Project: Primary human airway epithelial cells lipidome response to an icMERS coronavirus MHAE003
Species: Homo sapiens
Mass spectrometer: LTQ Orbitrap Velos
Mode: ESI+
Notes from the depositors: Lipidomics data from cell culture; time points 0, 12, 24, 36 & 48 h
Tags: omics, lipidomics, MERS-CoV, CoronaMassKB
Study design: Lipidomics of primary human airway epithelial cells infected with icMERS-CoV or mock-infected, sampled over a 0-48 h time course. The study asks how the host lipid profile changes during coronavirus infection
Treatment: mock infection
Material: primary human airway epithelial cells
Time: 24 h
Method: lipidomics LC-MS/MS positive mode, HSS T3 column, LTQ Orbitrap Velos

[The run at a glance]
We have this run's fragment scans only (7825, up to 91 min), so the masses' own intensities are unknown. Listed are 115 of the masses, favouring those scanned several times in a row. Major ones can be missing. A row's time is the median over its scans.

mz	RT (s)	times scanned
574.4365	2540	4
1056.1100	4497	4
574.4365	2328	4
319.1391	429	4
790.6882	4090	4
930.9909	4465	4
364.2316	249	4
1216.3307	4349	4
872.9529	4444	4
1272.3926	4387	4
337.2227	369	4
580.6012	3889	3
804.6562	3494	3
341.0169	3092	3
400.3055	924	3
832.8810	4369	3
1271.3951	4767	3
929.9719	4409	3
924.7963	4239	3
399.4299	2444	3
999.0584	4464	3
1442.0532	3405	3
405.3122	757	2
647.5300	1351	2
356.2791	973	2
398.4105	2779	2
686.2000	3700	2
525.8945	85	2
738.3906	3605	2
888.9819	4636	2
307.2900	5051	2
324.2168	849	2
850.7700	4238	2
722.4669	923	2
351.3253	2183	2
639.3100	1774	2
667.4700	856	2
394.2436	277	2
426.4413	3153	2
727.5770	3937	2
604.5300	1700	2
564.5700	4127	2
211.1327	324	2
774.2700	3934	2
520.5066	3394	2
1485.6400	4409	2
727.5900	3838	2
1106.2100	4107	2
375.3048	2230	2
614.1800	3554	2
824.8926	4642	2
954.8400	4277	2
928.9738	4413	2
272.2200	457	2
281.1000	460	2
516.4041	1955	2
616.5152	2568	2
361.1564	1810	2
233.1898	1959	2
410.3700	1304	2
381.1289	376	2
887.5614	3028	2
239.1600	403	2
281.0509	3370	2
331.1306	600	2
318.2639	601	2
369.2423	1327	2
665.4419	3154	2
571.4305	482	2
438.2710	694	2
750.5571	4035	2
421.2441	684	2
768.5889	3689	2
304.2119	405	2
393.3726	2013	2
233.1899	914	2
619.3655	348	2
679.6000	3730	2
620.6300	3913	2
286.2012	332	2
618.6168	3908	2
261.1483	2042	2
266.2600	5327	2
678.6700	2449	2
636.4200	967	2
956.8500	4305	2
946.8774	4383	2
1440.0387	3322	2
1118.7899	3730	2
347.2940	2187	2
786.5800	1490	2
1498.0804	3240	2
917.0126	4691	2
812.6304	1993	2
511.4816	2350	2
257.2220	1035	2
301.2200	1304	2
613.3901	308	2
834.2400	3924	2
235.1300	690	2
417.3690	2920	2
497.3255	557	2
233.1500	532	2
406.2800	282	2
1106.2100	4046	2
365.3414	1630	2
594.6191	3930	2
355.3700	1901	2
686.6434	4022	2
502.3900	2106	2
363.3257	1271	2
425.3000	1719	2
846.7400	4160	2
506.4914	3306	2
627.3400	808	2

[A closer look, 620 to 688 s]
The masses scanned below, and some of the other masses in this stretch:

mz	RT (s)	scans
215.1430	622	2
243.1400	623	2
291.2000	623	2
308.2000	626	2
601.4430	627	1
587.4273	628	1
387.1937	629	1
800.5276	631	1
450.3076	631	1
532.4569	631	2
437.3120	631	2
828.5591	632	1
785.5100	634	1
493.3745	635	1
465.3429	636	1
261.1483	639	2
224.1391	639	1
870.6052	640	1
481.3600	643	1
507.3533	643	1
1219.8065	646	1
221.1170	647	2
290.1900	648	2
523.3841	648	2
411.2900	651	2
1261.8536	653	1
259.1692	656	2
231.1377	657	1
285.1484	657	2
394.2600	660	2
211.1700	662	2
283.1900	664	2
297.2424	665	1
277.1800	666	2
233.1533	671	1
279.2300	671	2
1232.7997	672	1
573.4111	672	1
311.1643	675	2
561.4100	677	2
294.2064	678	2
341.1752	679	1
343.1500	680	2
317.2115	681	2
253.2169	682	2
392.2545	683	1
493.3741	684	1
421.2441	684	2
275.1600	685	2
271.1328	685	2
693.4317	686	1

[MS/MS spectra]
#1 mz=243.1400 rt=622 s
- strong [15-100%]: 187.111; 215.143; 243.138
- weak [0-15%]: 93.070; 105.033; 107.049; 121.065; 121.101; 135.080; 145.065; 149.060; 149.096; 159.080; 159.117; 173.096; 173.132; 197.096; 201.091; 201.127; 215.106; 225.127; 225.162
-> Likely formula C16H18O2 ([M+H]+, ion C16H19O2+). (p = 0.78).
Peak formulas, by exact mass:
- 135.080 C9H11O+
- 145.065 C10H9O+
- 149.060 C9H9O2+
- 159.080 C11H11O+
- 173.096 C12H13O+
- 187.111 C13H15O+
- 197.096 C14H13O+
- 201.127 C14H17O+
- 215.106 C14H15O2+
- 215.143 C15H19O+
- 225.127 C16H17O+
- 243.138 precursor

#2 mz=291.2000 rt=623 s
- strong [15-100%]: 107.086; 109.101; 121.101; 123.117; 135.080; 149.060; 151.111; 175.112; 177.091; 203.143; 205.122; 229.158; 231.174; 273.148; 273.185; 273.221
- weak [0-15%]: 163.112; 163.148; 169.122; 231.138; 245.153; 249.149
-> Formula: undetermined. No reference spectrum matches.

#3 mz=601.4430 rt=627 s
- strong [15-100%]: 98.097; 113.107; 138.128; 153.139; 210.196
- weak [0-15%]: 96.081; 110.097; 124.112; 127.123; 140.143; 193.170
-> Low-mass fragments fit 153.139 C9H17N2+, 138.128 C9H16N+, 113.107 C6H13N2+, 98.097 C6H12N+, 96.081 C6H10N+. Formula: undetermined. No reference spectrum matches.

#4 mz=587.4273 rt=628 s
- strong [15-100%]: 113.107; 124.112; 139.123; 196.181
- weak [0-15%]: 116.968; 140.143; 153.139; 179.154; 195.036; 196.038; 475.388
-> Low-mass fragments fit 153.139 C9H17N2+, 139.123 C8H15N2+, 124.112 C8H14N+, 113.107 C6H13N2+. Tentative formulas, best first: C31H59N2O8+, score 0.08. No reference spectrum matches.

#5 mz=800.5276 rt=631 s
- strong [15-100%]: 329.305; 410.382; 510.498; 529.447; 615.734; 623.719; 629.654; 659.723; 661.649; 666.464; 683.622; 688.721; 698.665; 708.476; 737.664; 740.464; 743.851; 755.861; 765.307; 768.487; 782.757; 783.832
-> Tentative composition C42H70N7O8+. This ion alone may not settle the call. Some main peaks are unassigned, so the spectrum may be mixed.

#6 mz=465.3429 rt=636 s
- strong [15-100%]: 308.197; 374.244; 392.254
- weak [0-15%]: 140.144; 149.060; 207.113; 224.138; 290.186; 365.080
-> Tentative formulas, best first: C25H45N4O4+, score 0.26. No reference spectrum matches.

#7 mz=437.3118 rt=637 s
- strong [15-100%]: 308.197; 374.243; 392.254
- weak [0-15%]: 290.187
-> Tentative composition C23H41N4O4+. (p = 0.54).
Peak formulas, by exact mass:
- 308.197 C16H26N3O3+
- 374.243 C21H32N3O3+
- 392.254 C21H34N3O4+

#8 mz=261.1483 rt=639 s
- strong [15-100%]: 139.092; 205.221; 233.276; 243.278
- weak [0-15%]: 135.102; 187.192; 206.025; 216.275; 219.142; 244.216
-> Composition C16H21O3+; not identified further. A better scan would help confirm this. Some main peaks are unassigned, so the spectrum may be mixed.

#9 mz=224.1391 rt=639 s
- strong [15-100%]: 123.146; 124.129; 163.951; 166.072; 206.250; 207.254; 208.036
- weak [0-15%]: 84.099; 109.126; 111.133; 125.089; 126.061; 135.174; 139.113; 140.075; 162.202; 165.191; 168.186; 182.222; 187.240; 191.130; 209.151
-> Composition C11H18N3O2+; not identified further. A better scan would help confirm this. Some main peaks are unassigned, so the spectrum may be mixed.

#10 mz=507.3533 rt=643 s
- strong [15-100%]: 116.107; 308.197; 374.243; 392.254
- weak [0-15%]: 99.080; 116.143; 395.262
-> Low-mass fragments fit 116.143 C7H18N+. Tentative formulas, best first: C27H47N4O5+, score 0.14. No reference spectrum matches.

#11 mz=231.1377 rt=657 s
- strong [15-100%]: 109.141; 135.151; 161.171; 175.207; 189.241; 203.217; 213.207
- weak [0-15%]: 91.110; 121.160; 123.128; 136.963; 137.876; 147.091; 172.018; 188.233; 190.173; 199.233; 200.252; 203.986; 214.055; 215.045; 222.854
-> Composition C15H19O2+; not identified further. A better scan would help confirm this. Some main peaks are unassigned, so the spectrum may be mixed.

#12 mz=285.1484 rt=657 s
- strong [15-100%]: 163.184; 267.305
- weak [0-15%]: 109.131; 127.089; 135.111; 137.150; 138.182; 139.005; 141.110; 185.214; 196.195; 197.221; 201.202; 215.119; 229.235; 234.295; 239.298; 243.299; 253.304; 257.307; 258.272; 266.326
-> Tentative composition C18H21O3+. A better scan would help confirm this. Some main peaks are unassigned, so the spectrum may be mixed.

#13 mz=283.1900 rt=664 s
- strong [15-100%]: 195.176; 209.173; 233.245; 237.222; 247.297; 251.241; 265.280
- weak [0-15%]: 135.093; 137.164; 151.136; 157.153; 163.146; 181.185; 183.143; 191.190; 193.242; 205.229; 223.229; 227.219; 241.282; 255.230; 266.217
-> Tentative composition C16H27O4+. A better scan would help confirm this. Some main peaks are unassigned, so the spectrum may be mixed.

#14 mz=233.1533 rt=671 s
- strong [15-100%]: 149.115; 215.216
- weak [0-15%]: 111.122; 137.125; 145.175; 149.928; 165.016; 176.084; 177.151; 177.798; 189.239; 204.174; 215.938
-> Composition C15H21O2+; not identified further. A better scan would help confirm this. Some main peaks are unassigned, so the spectrum may be mixed.

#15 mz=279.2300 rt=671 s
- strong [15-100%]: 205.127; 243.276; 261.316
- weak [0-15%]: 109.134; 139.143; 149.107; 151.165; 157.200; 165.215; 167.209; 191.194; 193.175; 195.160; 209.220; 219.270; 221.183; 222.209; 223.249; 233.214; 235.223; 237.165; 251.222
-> Composition C18H31O2+; not identified further. A better scan would help confirm this. Some main peaks are unassigned, so the spectrum may be mixed.

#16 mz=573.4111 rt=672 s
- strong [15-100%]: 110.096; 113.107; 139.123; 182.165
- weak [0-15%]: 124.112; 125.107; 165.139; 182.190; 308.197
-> Low-mass fragments fit 139.123 C8H15N2+, 113.107 C6H13N2+, 110.096 C7H12N+. Formula: undetermined. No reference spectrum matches.

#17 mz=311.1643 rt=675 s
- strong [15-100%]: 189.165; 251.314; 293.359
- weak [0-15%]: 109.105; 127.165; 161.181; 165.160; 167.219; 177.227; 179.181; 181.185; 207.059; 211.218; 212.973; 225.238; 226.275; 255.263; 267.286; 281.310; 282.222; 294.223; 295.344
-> Composition C20H23O3+; not identified further. A better scan would help confirm this.

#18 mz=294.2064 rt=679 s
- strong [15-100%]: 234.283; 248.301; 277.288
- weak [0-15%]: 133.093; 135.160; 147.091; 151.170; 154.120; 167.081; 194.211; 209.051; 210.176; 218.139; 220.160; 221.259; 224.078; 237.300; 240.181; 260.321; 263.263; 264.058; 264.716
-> Tentative composition C17H28NO3+. A better scan would help confirm this. Some main peaks are unassigned, so the spectrum may be mixed.

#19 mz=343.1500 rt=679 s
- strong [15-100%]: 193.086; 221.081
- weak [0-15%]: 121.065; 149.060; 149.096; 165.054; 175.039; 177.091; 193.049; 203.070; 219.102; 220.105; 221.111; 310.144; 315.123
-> Tentative formulas, best first: C15H23N2O7+, score 0.29. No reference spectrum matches.

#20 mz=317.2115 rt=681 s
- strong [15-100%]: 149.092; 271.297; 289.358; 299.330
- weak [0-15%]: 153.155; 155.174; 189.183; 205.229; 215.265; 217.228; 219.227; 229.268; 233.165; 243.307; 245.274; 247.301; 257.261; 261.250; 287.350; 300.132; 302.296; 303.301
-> Composition C20H29O3+; not identified further. A better scan would help confirm this. Some main peaks are unassigned, so the spectrum may be mixed.

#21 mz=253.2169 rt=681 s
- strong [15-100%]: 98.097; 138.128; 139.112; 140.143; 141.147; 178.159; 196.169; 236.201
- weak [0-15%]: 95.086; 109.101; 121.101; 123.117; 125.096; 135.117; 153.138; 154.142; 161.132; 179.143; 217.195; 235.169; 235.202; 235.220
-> Tentative composition C16H29O2+. The call may need more than this one scan.

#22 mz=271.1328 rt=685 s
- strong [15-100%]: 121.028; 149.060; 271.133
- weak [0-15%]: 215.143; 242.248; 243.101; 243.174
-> [M+H]+ of C17H18O3, probably bis(4-ethoxyphenyl)methanone, CCOc1ccc(C(=O)c2ccc(OCC)cc2)cc1. (p = 0.75). Likely class: Benzene and substituted derivatives.
Possible structures for C17H18O3 [M+H]+ (probability):
- bis(4-ethoxyphenyl)methanone, CCOc1ccc(C(=O)c2ccc(OCC)cc2)cc1 (0.75)
- bis(3-ethyl-4-hydroxyphenyl)methanone, CCc1cc(C(=O)c2ccc(O)c(CC)c2)ccc1O (0.03)
- other (0.22)
Peak formulas, by exact mass:
- 121.028 C7H5O2+
- 149.060 C9H9O2+
- 243.101 C15H15O3+
- 271.133 precursor

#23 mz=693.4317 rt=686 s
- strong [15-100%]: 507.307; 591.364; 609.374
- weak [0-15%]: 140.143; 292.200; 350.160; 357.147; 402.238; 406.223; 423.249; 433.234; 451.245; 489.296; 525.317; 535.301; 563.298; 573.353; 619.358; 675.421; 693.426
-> Tentative composition C40H62NaO8+. (p = 0.51).
Peak formulas, by exact mass:
- 489.296 C30H42NaO4+
- 535.301 C31H44NaO6+
- 619.358 C36H52NaO7+
- 675.421 C40H60NaO7+
- 693.426 precursor

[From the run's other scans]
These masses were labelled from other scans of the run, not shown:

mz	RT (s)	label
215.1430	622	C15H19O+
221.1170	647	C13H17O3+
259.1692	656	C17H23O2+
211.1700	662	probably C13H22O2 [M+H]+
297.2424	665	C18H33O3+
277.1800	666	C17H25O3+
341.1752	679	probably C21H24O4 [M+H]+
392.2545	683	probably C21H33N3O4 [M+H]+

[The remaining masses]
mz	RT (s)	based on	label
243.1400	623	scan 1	probably C16H18O2 [M+H]+
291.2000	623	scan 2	unlabelled
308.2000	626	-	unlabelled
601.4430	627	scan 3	unlabelled
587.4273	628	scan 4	unlabelled
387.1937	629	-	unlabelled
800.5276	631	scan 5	tentatively C42H70N7O8+ (the spectrum may be mixed)
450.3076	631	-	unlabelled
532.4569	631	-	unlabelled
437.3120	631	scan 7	tentatively C23H41N4O4+
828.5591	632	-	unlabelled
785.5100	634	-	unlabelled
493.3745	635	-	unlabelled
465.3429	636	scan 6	unlabelled
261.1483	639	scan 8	probably C16H21O3+ (the spectrum may be mixed)
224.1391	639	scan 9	probably C11H18N3O2+ (the spectrum may be mixed)
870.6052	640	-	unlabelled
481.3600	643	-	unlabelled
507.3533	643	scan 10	unlabelled
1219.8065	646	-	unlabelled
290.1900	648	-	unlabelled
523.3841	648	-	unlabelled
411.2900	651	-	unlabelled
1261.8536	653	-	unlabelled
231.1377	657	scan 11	probably C15H19O2+ (the spectrum may be mixed)
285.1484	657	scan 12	tentatively C18H21O3+ (the spectrum may be mixed)
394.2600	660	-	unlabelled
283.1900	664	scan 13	tentatively C16H27O4+ (the spectrum may be mixed)
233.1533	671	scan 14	probably C15H21O2+ (the spectrum may be mixed)
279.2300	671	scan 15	probably C18H31O2+ (the spectrum may be mixed)
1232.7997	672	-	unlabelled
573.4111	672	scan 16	unlabelled
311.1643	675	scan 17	probably C20H23O3+
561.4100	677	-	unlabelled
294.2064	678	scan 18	tentatively C17H28NO3+ (the spectrum may be mixed)
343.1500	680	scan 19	unlabelled
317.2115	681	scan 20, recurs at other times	probably C20H29O3+ (the spectrum may be mixed) (perhaps background, or a peak's tail)
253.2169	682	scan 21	tentatively C16H29O2+
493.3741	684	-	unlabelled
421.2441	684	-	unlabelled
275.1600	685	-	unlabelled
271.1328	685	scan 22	likely bis(4-ethoxyphenyl)methanone, C17H18O3 [M+H]+
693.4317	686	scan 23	tentatively C40H62NaO8+